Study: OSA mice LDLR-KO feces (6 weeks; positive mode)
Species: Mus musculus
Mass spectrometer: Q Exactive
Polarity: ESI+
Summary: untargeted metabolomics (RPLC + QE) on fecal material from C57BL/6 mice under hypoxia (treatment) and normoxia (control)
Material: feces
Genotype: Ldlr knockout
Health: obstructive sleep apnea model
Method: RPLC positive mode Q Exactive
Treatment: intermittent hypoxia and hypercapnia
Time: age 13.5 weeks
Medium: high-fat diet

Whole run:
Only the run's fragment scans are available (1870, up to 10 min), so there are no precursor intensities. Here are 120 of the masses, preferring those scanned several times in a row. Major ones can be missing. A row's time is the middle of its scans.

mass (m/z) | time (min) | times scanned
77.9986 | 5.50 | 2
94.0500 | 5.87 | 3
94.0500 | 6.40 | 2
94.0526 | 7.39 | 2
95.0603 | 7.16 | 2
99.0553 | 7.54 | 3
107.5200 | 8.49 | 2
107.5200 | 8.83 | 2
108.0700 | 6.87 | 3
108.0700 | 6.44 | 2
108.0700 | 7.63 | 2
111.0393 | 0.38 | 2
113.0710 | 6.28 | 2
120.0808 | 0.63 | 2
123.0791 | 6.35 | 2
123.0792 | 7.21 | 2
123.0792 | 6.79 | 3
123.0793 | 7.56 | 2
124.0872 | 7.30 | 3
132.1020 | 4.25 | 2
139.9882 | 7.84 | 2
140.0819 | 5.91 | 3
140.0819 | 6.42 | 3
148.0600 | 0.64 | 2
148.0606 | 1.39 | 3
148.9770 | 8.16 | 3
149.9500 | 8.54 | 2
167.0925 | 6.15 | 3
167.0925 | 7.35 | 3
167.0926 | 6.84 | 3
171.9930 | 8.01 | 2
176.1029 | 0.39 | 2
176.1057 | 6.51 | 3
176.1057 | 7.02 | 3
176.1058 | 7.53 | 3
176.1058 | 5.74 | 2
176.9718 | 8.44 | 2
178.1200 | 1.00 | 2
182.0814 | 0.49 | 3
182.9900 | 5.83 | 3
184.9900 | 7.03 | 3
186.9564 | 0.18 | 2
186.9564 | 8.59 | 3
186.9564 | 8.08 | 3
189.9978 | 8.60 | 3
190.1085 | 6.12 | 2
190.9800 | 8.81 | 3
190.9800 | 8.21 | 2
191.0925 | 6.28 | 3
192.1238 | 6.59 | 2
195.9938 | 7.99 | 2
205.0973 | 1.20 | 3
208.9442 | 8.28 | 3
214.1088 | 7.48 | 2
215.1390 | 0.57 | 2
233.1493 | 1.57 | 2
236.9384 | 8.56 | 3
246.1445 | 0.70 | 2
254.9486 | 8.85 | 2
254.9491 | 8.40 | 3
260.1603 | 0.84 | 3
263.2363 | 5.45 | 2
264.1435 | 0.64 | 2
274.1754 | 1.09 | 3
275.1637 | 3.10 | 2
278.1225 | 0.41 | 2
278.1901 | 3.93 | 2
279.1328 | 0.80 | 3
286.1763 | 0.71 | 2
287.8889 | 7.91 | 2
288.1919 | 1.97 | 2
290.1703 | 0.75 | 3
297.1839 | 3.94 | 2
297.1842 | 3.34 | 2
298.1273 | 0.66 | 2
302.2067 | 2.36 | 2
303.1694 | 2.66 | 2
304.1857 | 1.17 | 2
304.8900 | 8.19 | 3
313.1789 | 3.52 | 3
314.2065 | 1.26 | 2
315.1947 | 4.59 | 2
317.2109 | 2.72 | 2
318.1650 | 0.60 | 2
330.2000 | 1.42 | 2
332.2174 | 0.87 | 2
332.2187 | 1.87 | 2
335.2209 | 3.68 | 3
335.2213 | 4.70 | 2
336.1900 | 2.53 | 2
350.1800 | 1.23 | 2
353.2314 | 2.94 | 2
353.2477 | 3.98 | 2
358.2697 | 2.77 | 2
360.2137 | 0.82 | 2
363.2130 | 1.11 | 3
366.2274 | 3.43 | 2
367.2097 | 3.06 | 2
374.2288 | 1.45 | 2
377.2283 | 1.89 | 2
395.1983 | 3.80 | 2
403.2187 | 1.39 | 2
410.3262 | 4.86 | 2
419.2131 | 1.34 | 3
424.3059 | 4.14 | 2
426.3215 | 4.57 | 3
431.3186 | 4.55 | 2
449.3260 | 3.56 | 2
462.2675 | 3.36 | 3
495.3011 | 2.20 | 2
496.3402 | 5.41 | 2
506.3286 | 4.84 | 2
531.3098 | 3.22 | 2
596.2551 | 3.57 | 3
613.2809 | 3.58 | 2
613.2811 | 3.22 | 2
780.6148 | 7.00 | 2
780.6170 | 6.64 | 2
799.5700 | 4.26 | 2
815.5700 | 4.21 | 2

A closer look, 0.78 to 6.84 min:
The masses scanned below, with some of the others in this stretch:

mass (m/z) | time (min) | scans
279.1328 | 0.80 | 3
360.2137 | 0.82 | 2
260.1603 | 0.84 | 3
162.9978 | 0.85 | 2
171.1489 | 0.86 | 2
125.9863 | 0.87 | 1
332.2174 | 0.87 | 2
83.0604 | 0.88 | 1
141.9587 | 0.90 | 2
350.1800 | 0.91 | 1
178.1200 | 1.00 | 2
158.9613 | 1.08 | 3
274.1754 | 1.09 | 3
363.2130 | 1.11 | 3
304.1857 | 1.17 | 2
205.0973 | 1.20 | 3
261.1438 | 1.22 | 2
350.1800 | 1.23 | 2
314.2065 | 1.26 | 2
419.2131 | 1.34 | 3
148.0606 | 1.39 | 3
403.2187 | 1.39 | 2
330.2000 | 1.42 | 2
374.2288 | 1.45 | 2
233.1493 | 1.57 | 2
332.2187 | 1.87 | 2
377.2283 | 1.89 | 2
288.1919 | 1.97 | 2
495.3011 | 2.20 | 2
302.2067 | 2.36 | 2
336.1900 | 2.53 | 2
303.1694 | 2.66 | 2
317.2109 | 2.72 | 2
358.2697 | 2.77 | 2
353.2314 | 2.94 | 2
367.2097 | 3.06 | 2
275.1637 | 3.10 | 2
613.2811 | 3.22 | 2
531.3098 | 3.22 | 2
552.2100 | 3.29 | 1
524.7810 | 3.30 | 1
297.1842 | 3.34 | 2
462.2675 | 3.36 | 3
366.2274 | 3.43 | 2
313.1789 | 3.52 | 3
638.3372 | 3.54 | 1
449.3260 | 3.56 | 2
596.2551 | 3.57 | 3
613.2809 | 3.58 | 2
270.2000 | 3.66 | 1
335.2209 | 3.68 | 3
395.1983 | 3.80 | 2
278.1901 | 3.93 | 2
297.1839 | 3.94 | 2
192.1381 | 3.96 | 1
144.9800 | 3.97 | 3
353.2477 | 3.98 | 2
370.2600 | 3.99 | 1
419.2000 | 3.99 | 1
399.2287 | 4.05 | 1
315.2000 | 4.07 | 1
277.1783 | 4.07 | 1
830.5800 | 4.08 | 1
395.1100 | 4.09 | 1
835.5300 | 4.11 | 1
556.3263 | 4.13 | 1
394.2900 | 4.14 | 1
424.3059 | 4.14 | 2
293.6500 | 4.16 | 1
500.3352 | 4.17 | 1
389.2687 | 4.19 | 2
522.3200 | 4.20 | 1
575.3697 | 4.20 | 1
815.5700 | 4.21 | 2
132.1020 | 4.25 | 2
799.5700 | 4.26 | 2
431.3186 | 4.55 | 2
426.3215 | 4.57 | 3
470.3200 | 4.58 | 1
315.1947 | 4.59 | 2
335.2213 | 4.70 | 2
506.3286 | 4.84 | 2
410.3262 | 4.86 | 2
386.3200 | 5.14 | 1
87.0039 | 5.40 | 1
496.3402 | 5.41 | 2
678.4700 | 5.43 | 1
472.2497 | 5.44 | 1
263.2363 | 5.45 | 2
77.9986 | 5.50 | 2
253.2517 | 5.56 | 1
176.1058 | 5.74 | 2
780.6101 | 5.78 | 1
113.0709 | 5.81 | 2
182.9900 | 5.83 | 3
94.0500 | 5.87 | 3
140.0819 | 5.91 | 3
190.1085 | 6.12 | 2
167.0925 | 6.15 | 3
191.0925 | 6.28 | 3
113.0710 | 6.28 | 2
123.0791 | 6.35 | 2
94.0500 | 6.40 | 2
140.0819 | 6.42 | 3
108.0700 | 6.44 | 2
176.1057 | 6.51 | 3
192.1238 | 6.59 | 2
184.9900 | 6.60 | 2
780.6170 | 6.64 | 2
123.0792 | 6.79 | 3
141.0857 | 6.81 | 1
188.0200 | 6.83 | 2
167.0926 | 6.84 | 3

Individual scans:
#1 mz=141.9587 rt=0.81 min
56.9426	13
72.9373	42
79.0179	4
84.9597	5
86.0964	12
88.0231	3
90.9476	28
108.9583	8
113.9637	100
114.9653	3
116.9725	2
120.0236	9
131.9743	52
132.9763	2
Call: Likely inorganic or metal-containing ion. (p = 0.80)

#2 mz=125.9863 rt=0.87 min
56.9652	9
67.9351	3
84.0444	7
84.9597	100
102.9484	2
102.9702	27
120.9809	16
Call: Probably not a sample metabolite as such: calcium adduct ion, CaC3H4NO2+. (p = 0.65)

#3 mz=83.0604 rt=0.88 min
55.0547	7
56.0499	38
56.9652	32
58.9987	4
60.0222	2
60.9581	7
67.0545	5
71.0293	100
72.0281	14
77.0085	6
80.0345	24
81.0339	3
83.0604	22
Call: Ion formula probably C4H7N2+. This scan alone may not settle the call. Some main peaks are unassigned, so the spectrum may be mixed.

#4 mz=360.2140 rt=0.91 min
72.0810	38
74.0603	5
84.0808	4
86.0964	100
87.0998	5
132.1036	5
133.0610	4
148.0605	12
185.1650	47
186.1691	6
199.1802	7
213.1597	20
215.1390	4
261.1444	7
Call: Tentatively Leu-Val-Glu, CC(C)CC(N)C(=O)NC(C(=O)NC(CCC(=O)O)C(=O)O)C(C)C or a related isomer (C16H29N3O6, [M+H]+). (p = 0.51).
Ranked candidates for C16H29N3O6 [M+H]+: Leu-Val-Glu, CC(C)CC(N)C(=O)NC(C(=O)NC(CCC(=O)O)C(=O)O)C(C)C, p=0.08; Val-Leu-Glu, CC(C)CC(NC(=O)C(N)C(C)C)C(=O)NC(CCC(=O)O)C(=O)O, p=0.06; something else, p=0.86
Peak assignments: 72.0810 C4H10N+; 74.0603 C3H8NO+; 84.0808 C5H10N+; 86.0964 C5H12N+; 133.0610 C4H9N2O3+; 148.0605 C5H10NO4+; 185.1650 C10H21N2O+; 199.1802 C11H23N2O+; 213.1597 C11H21N2O2+; 215.1390 C10H19N2O3+; 261.1444 C11H21N2O5+ (loss of C5H9NO)

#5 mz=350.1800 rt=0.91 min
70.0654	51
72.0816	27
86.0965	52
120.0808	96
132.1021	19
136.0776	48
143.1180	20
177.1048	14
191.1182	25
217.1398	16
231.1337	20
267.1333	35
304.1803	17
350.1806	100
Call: Ion formula probably C15H28NO8+. This scan alone may not settle the call. (p = 0.77).
Peak assignments: 70.0654 C4H8N+; 72.0816 C4H10N+; 86.0965 C5H12N+; 120.0808 C8H10N+; 132.1021 C6H14NO2+; 350.1806 C15H28NO8+ precursor

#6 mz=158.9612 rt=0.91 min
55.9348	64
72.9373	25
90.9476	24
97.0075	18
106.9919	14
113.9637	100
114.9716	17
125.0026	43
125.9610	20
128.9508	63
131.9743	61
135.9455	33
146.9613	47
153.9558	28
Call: Likely inorganic or metal-containing ion. (p = 0.80)

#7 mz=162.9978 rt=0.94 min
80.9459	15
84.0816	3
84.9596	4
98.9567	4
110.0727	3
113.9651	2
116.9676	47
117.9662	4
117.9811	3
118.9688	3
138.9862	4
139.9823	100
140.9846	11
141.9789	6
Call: Likely inorganic or metal-containing ion. (p = 0.80)

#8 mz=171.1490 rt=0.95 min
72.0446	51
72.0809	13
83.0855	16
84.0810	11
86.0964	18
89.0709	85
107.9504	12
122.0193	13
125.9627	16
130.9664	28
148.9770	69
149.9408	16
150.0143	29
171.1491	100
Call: Tentatively 3-Cyclohexyl-1,1-dimethylurea, CN(C)C(=O)NC1CCCCC1 or a related isomer (C9H18N2O, [M+H]+). (p = 0.63).
Ranked candidates for C9H18N2O [M+H]+: 3-Cyclohexyl-1,1-dimethylurea, CN(C)C(=O)NC1CCCCC1, p=0.29; something else, p=0.71
Peak assignments: 72.0446 C3H6NO+ (loss of C6H13N); 72.0809 C4H10N+ (loss of C5H9NO); 83.0855 C6H11+ (loss of C3H8N2O); 84.0810 C5H10N+ (loss of C4H9NO); 86.0964 C5H12N+ (loss of C4H7NO); 89.0709 C3H9N2O+ (loss of C6H10); 171.1491 C9H19N2O+ precursor

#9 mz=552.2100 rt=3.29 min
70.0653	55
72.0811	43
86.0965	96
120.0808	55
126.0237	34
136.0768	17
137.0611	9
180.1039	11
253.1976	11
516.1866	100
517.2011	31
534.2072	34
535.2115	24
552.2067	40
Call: Neutral losses: 2 H2O to 516.1866. By mass alone: 136.0768 C8H10NO+, 120.0808 C8H10N+, 86.0965 C5H12N+, 72.0811 C4H10N+, 70.0653 C4H8N+. Often a marker: 136.0768 (tyrosine immonium), 120.0808 (phenylalanine immonium), 70.0653 (proline immonium); isomers are possible.

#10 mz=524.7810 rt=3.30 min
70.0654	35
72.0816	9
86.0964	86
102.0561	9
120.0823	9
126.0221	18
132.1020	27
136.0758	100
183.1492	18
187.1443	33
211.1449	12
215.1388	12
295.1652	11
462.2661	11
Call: By mass alone: 102.0561 C4H8NO2+, 86.0964 C5H12N+, 72.0816 C4H10N+, 70.0654 C4H8N+. Often a marker: 86.0964 (leucine or isoleucine immonium), 70.0654 (proline immonium); isomers are possible.

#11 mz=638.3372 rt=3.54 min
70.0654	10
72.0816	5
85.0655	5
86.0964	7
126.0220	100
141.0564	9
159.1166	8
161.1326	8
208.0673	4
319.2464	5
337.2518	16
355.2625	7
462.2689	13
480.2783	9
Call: By mass alone: 161.1326 C12H17+, 159.1166 C12H15+, 86.0964 C5H12N+, 70.0654 C4H8N+.

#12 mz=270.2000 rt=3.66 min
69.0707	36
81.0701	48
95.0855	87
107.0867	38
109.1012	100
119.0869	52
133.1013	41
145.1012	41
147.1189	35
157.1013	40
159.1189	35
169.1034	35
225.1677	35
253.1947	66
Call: By mass alone: 109.1012 C8H13+, 95.0855 C7H11+, 81.0701 C6H9+, 69.0707 C5H9+.

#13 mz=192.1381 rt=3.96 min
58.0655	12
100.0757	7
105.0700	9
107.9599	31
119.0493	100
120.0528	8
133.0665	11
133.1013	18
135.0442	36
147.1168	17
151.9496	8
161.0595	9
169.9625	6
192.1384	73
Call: [M+H]+ of C12H17NO, probably DEET, CCN(CC)C(=O)c1cccc(C)c1. (p = 0.84).
Ranked candidates for C12H17NO [M+H]+: DEET, CCN(CC)C(=O)c1cccc(C)c1, p=0.84; N,N-diethyl-4-methylbenzamide, CCN(CC)C(=O)c1ccc(C)cc1, p=0.03; something else, p=0.13
Peak assignments: 58.0655 C3H8N+; 100.0757 C5H10NO+ (piece *C(=O)N(CC)CC); 105.0700 C8H9+ (loss of C4H9NO); 119.0493 C8H7O+ (piece *C(=O)c1cccc(C)c1); 133.1013 C10H13+ (loss of C2H5NO); 147.1168 C11H15+ (loss of CH3NO); 192.1384 C12H18NO+ precursor

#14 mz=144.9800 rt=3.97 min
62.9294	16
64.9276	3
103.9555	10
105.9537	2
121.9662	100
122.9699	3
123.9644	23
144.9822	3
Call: Likely inorganic or metal-containing ion. (p = 0.80)

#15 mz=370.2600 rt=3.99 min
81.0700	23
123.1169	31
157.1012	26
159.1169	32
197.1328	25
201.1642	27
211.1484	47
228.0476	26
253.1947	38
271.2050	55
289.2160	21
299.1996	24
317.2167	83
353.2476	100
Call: Likely formula C20H32O5 ([M+NH4]+, ion C20H36NO5+). (p = 0.92).
Peak assignments: 81.0700 C6H9+; 123.1169 C9H15+; 157.1012 C12H13+; 159.1169 C12H15+; 197.1328 C15H17+; 201.1642 C15H21+; 253.1947 C19H25+; 271.2050 C19H27O+; 289.2160 C19H29O2+; 299.1996 C20H27O2+

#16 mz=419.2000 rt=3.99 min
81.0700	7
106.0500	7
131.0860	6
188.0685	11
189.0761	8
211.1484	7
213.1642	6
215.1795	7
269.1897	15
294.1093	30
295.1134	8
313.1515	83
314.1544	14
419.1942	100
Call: By mass alone: 131.0860 C10H11+, 106.0500 C3H8NO3+, 81.0700 C6H9+.

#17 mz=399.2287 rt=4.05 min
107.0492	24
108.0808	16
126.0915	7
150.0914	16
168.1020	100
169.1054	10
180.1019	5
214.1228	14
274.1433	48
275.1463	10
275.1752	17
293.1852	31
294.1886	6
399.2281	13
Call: Likely formula C23H30N2O4 ([M+H]+, ion C23H31N2O4+). (p = 0.84).
Peak assignments: 107.0492 C7H7O+; 108.0808 C7H10N+; 126.0915 C7H12NO+; 150.0914 C9H12NO+; 168.1020 C9H14NO2+; 180.1019 C10H14NO2+; 214.1228 C14H16NO+; 274.1433 C16H20NO3+; 275.1752 C16H23N2O2+; 293.1852 C16H25N2O3+; 399.2281 C23H31N2O4+ precursor

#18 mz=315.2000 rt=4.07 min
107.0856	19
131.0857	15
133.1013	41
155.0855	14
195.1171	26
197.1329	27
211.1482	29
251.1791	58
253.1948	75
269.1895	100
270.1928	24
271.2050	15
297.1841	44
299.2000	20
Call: By mass alone: 107.0856 C8H11+.

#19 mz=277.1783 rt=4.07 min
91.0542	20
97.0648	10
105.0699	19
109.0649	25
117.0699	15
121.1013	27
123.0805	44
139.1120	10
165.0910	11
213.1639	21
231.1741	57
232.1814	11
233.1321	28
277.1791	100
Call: Tentatively 13-Keto-8(14)-Podocarpen-18-oic acid, CC1(C(=O)O)CCCC2(C)C3CCC(=O)C=C3CCC12 (C17H24O3, [M+H]+). (p = 0.61).
Ranked candidates for C17H24O3 [M+H]+: 13-Keto-8(14)-Podocarpen-18-oic acid, CC1(C(=O)O)CCCC2(C)C3CCC(=O)C=C3CCC12, p=0.61; something else, p=0.39
Peak assignments: 91.0542 C7H7+; 97.0648 C6H9O+; 105.0699 C8H9+; 109.0649 C7H9O+; 117.0699 C9H9+; 121.1013 C9H13+; 123.0805 C8H11O+; 139.1120 C9H15O+; 165.0910 C10H13O2+; 213.1639 C16H21+ (loss of CH2O2 + H2O); 231.1741 C16H23O+ (loss of CH2O2); 232.1814 C16H24O+•; 277.1791 C17H25O3+ precursor

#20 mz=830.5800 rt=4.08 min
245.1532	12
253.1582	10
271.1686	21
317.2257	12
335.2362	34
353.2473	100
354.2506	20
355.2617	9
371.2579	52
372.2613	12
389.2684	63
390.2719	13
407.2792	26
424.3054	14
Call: Tentatively 3-alpha-7-beta-12-keto, CC(CCC(=O)O)C1CCC2C3C(O)CC4CC(O)CCC4(C)C3CC(=O)C12C (C24H38O5, [2M+NH4]+). (p = 0.50). Class: Steroids and steroid derivatives. This ion alone may not settle the call.
Peak assignments: 245.1532 C16H21O2+; 253.1582 C18H21O+; 271.1686 C18H23O2+; 317.2257 C24H29+; 335.2362 C24H31O+; 353.2473 C24H33O2+; 355.2617 C24H35O2+; 371.2579 C24H35O3+; 389.2684 C24H37O4+; 407.2792 C24H39O5+; 424.3054 C24H42NO5+

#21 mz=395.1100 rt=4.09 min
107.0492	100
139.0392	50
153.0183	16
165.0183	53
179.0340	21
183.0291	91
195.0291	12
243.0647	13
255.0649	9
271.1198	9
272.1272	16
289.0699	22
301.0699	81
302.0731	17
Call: Likely formula C22H18O7 ([M+H]+, ion C22H19O7+). (p = 0.99).
Ranked candidates for C22H18O7 [M+H]+: O=C1c2c(O)cc(O)c(Cc3ccccc3O)c2OC(c2ccc(O)cc2)C1O (in silico), p=0.11; Gericudranin E, O=C1c2c(cc(O)c(Cc3ccc(O)cc3)c2O)OC(c2ccc(O)cc2)C1O, p=0.04; O=C1c2c(cc(O)c(Cc3ccccc3O)c2O)OC(c2ccc(O)cc2)C1O (in silico), p=0.03; something else, p=0.82
Peak assignments: 107.0492 C7H7O+; 139.0392 C7H7O3+; 153.0183 C7H5O4+; 165.0183 C8H5O4+; 179.0340 C9H7O4+; 183.0291 C8H7O5+; 195.0291 C9H7O5+; 243.0647 C14H11O4+; 255.0649 C15H11O4+; 289.0699 C15H13O6+; 301.0699 C16H13O6+ (loss of C6H6O)

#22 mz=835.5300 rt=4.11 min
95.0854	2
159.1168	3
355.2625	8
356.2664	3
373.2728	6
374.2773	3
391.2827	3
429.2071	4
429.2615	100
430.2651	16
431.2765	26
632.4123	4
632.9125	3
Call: Comes out with scan 20, and together they fit one molecule, C24H38O5, as [2M+NH4]+ there and [2M+Na]+ here. That would make the ion C48H76NaO10+.

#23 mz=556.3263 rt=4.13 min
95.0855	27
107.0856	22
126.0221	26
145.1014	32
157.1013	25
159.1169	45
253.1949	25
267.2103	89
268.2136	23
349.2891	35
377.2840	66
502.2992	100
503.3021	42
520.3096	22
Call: Likely formula C29H49NO7S ([M+H]+, ion C29H50NO7S+). (p = 0.86). Class: Steroids and steroid derivatives.
Peak assignments: 95.0855 C7H11+; 107.0856 C8H11+; 126.0221 C2H8NO3S+; 145.1014 C11H13+; 157.1013 C12H13+; 159.1169 C12H15+; 253.1949 C19H25+; 267.2103 C20H27+; 349.2891 C26H37+; 377.2840 C27H37O+; 502.2992 C29H44NO4S+ (loss of 3 H2O); 520.3096 C29H46NO5S+ (loss of 2 H2O)

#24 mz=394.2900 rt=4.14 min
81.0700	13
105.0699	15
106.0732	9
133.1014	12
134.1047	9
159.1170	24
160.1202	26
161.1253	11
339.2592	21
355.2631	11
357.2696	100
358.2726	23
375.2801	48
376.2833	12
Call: By mass alone: 159.1170 C12H15+, 133.1014 C10H13+, 105.0699 C8H9+, 81.0700 C6H9+.

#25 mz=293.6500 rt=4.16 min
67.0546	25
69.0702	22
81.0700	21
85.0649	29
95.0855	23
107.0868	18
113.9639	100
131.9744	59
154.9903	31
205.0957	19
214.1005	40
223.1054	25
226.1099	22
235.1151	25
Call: By mass alone: 81.0700 C6H9+, 69.0702 C5H9+, 67.0546 C5H7+.

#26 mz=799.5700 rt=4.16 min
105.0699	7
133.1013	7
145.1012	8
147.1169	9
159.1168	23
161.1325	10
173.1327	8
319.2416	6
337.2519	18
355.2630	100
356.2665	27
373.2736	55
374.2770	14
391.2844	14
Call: By mass alone: 173.1327 C13H17+, 161.1325 C12H17+, 159.1168 C12H15+, 147.1169 C11H15+, 145.1012 C11H13+, 133.1013 C10H13+, 105.0699 C8H9+.

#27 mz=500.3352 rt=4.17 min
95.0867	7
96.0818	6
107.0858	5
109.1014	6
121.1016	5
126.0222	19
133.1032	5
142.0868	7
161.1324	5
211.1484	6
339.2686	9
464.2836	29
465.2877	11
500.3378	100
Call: By mass alone: 161.1324 C12H17+, 142.0868 C7H12NO2+, 121.1016 C9H13+, 109.1014 C8H13+, 107.0858 C8H11+, 96.0818 C6H10N+.

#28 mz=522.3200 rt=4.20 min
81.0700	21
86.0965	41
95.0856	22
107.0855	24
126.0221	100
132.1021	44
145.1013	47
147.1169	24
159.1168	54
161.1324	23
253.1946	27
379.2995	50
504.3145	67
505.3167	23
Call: By mass alone: 161.1324 C12H17+, 159.1168 C12H15+, 147.1169 C11H15+, 145.1013 C11H13+, 107.0855 C8H11+, 95.0856 C7H11+, 86.0965 C5H12N+, 81.0700 C6H9+. Often a marker: 86.0965 (leucine or isoleucine immonium); isomers are possible.

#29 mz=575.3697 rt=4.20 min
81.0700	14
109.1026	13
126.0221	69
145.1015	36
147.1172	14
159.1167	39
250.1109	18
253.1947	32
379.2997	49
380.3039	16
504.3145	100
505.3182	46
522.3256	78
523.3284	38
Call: Tentatively CC(CCCC(C)C1CCC2C3C(O)CC4CC(O)CCC4(C)C3CC(O)C12C)C(=O)NCCS(=O)(=O)O or a related isomer (C29H51NO7S, [M+NH4]+). (p = 0.52). Class: Steroids and steroid derivatives.
Ranked candidates for C29H51NO7S [M+NH4]+: CC(CCCC(C)C1CCC2C3C(O)CC4CC(O)CCC4(C)C3CC(O)C12C)C(=O)NCCS(=O)(=O)O, p=0.27; CC(CCCC(C)C1CCC2C3C(O)CC4CC(O)CC(O)C4(C)C3CCC12C)C(=O)NCCS(=O)(=O)O, p=0.03; something else, p=0.70
Peak assignments: 81.0700 C6H9+; 126.0221 C2H8NO3S+; 145.1015 C11H13+; 147.1172 C11H15+; 159.1167 C12H15+; 250.1109 C10H20NO4S+; 253.1947 C19H25+; 504.3145 C29H46NO4S+; 522.3256 C29H48NO5S+ (loss of 2 H2O + NH3)

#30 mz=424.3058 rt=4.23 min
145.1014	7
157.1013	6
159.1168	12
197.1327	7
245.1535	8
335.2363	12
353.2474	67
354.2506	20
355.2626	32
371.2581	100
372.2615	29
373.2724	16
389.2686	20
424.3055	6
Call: Elutes with scan 20, and the two masses fit one molecule, C24H38O5, as [2M+NH4]+ there and [M+NH4]+ here. Going by this scan only: [M+NH4]+ of C24H38O5; probably 3-Dehydrocholic acid, CC(CCC(=O)O)C1CCC2C3C(O)CC4CC(=O)CCC4(C)C3CC(O)C12C or a near isomer. (p = 0.85).
Ranked candidates for C24H38O5 [M+NH4]+: 3-Dehydrocholic acid, CC(CCC(=O)O)C1CCC2C3C(O)CC4CC(=O)CCC4(C)C3CC(O)C12C, p=0.38; something else, p=0.62
Peak assignments: 145.1014 C11H13+; 157.1013 C12H13+; 159.1168 C12H15+; 197.1327 C15H17+; 335.2363 C24H31O+; 353.2474 C24H33O2+; 371.2581 C24H35O3+ (loss of 2 H2O + NH3); 389.2686 C24H37O4+ (loss of H2O + NH3); 424.3055 C24H42NO5+ precursor

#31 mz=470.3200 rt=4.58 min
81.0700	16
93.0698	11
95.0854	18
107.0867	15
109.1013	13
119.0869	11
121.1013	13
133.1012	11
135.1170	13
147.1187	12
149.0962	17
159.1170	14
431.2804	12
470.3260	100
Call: By mass alone: 159.1170 C12H15+, 135.1170 C10H15+, 133.1012 C10H13+, 121.1013 C9H13+, 109.1013 C8H13+, 95.0854 C7H11+, 93.0698 C7H9+, 81.0700 C6H9+.

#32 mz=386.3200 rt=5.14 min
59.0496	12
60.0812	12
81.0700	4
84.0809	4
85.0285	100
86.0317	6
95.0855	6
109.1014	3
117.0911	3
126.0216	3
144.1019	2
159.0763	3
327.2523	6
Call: By mass alone: 95.0855 C7H11+, 85.0285 C4H5O2+, 60.0812 C3H10N+, 59.0496 C3H7O+. Often a marker: 85.0285 (the acylcarnitine marker); isomers are possible.

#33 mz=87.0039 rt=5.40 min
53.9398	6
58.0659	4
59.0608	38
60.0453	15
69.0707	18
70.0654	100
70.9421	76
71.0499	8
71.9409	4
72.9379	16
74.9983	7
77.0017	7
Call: Not annotated.

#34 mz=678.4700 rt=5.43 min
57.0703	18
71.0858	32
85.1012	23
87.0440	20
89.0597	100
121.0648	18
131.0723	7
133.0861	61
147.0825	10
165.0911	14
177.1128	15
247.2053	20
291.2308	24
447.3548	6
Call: By mass alone: 89.0597 C4H9O2+, 87.0440 C4H7O2+, 85.1012 C6H13+, 71.0858 C5H11+, 57.0703 C4H9+. Often a marker: 89.0597 (polyethylene glycol unit); isomers are possible.

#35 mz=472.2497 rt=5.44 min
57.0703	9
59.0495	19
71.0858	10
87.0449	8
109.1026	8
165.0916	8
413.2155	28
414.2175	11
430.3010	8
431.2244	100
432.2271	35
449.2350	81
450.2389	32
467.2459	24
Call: By mass alone: 87.0449 C4H7O2+, 71.0858 C5H11+, 59.0495 C3H7O+, 57.0703 C4H9+.

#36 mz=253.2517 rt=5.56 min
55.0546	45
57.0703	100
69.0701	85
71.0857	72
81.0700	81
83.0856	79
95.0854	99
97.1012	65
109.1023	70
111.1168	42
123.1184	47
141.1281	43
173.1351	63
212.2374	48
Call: Likely formula C17H32O ([M+H]+, ion C17H33O+). (p = 0.76).
Peak assignments: 55.0546 C4H7+; 57.0703 C4H9+; 69.0701 C5H9+; 71.0857 C5H11+; 81.0700 C6H9+; 83.0856 C6H11+; 95.0854 C7H11+; 97.1012 C7H13+; 111.1168 C8H15+; 141.1281 C9H17O+

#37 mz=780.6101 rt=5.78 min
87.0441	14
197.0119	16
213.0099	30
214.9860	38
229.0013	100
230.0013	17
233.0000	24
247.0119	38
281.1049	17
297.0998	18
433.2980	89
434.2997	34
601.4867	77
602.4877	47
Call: By mass alone: 87.0441 C4H7O2+.

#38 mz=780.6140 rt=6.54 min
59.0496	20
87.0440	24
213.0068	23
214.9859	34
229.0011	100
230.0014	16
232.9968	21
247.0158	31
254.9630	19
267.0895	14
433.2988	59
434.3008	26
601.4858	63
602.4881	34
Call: By mass alone: 87.0440 C4H7O2+, 59.0496 C3H7O+.

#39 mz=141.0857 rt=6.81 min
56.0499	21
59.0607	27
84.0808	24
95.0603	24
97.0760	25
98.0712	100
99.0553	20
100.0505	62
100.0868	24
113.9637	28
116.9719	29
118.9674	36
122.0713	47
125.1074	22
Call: Unknown.

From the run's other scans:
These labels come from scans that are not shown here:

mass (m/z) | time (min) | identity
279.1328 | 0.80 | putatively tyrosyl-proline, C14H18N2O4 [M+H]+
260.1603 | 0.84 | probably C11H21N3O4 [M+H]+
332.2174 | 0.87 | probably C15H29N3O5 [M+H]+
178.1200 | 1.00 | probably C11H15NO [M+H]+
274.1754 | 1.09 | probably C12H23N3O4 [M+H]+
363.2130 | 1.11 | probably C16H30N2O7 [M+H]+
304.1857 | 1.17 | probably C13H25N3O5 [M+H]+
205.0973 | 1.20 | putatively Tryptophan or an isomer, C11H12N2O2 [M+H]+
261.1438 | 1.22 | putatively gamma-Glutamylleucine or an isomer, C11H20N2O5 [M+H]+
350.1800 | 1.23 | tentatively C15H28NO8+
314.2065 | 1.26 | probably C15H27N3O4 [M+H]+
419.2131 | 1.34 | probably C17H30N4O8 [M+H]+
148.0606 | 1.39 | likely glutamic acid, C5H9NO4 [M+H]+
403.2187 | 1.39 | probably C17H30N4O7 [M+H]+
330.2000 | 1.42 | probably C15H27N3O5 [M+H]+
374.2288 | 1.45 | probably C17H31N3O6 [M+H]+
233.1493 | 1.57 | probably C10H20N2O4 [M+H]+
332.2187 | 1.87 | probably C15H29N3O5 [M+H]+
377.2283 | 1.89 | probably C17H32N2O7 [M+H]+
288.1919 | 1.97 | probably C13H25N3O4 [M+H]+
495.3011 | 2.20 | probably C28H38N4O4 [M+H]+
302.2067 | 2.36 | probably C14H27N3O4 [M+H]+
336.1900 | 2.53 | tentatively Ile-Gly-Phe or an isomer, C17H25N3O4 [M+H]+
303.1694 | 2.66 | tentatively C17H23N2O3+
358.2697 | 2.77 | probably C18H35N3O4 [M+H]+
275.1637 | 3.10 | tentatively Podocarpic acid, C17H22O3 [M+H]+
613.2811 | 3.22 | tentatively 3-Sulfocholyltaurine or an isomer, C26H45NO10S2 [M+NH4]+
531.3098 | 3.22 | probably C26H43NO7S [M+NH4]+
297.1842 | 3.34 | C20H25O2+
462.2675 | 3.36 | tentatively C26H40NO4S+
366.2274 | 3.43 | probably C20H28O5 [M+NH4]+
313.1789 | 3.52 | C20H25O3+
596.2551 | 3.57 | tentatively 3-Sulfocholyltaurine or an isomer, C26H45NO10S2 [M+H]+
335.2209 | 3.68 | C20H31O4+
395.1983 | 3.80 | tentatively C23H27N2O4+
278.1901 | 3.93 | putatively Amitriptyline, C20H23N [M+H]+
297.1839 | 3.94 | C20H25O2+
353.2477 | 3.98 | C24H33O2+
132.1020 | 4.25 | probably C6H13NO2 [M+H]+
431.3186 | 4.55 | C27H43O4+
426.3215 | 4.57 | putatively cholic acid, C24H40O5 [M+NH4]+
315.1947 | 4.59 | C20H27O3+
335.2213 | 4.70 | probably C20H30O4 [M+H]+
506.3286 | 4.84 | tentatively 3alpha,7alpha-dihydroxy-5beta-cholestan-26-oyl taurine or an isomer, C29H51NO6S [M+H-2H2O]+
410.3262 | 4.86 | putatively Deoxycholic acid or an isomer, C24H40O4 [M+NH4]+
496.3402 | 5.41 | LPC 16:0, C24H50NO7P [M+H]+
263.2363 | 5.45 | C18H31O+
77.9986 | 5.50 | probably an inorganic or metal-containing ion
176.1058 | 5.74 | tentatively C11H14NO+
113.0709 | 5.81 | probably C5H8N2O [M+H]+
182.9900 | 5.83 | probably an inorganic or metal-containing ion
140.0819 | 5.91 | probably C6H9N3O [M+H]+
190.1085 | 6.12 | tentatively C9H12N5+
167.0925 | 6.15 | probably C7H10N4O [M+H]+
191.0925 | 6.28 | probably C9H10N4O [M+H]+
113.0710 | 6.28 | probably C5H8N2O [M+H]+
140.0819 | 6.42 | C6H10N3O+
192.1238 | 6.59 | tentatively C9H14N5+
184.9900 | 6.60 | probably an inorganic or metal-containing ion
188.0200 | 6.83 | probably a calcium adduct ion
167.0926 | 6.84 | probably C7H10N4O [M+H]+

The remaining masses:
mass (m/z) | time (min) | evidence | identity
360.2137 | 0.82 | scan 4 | tentatively Leu-Val-Glu or an isomer, C16H29N3O6 [M+H]+
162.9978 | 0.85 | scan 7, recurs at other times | probably an inorganic or metal-containing ion (perhaps background, or a peak's tail)
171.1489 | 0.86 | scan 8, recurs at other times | tentatively 3-Cyclohexyl-1,1-dimethylurea or an isomer, C9H18N2O [M+H]+ (perhaps background, or a peak's tail)
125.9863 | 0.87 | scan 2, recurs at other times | probably a calcium adduct ion (perhaps background, or a peak's tail)
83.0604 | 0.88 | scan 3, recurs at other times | tentatively C4H7N2+ (the spectrum may be mixed) (perhaps background, or a peak's tail)
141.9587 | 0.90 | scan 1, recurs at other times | probably an inorganic or metal-containing ion (perhaps background, or a peak's tail)
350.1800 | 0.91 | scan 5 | tentatively C15H28NO8+
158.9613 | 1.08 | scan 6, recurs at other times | probably an inorganic or metal-containing ion (perhaps background, or a peak's tail)
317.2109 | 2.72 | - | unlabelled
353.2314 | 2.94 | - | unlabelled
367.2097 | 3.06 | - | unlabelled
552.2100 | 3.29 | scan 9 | unlabelled
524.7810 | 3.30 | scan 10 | unlabelled
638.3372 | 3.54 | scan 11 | unlabelled
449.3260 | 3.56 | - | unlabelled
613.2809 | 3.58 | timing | probably [M+NH4]+ of the molecule that gives 596.2551 (tentatively 3-Sulfocholyltaurine or an isomer)
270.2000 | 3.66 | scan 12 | unlabelled
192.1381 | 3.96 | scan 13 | likely DEET, C12H17NO [M+H]+
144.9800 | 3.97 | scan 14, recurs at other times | probably an inorganic or metal-containing ion (perhaps background, or a peak's tail)
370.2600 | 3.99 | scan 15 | probably C20H32O5 [M+NH4]+
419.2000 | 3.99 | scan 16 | unlabelled
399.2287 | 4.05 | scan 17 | probably C23H30N2O4 [M+H]+
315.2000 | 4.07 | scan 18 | unlabelled
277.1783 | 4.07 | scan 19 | tentatively 13-Keto-8(14)-Podocarpen-18-oic acid, C17H24O3 [M+H]+
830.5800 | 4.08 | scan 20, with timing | tentatively 3-alpha-7-beta-12-keto, C24H38O5 [2M+NH4]+, though it may just be [2M+NH4]+ of the molecule that gives 424.3059 (likely 3-Dehydrocholic acid or an isomer)
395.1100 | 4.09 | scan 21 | probably C22H18O7 [M+H]+
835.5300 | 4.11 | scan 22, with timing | probably [2M+Na]+ of the molecule that gives 424.3059 (likely 3-Dehydrocholic acid or an isomer)
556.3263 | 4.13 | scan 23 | probably C29H49NO7S [M+H]+
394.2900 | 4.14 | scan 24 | unlabelled
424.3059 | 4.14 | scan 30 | likely 3-Dehydrocholic acid or an isomer, C24H38O5 [M+NH4]+
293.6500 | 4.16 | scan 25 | unlabelled
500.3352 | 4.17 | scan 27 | unlabelled
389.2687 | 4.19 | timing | probably [M+H-H2O]+ of the molecule that gives 424.3059 (likely 3-Dehydrocholic acid or an isomer)
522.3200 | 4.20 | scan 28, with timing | probably [M+H-2H2O]+ of the molecule that gives 575.3697 (C29H51NO7S)
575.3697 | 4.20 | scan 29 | tentatively CC(CCCC(C)C1CCC2C3C(O)CC4CC(O)CCC4(C)C3CC(O)C12C)C(=O)NCCS(=O)(=O)O or an isomer, C29H51NO7S [M+NH4]+
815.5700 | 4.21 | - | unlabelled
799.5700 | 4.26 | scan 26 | unlabelled
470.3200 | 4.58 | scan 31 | unlabelled
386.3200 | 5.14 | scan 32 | unlabelled
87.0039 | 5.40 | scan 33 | unlabelled
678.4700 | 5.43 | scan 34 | unlabelled
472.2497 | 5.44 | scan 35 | unlabelled
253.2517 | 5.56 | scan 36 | probably C17H32O [M+H]+
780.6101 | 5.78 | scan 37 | unlabelled
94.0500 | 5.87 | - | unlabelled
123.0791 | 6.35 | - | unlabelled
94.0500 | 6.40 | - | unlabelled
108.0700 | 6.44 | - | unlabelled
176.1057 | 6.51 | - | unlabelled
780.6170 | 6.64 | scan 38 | unlabelled
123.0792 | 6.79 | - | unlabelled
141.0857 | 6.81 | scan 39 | unlabelled

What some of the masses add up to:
- At 3.57 min, 2 masses probably come from one molecule, tentatively 3-Sulfocholyltaurine or an isomer (C26H45NO10S2): 596.2551 [M+H]+ and 613.2809 [M+NH4]+.
- At 4.14 min, 3 masses probably come from one molecule, likely 3-Dehydrocholic acid or an isomer (C24H38O5): 424.3059 [M+NH4]+, 389.2687 [M+H-H2O]+ and 835.5300 [2M+Na]+.
- At 4.20 min, 2 masses probably come from one molecule, tentatively CC(CCCC(C)C1CCC2C3C(O)CC4CC(O)CCC4(C)C3CC(O)C12C)C(=O)NCCS(=O)(=O)O or an isomer (C29H51NO7S): 575.3697 [M+NH4]+ and 522.3200 [M+H-2H2O]+.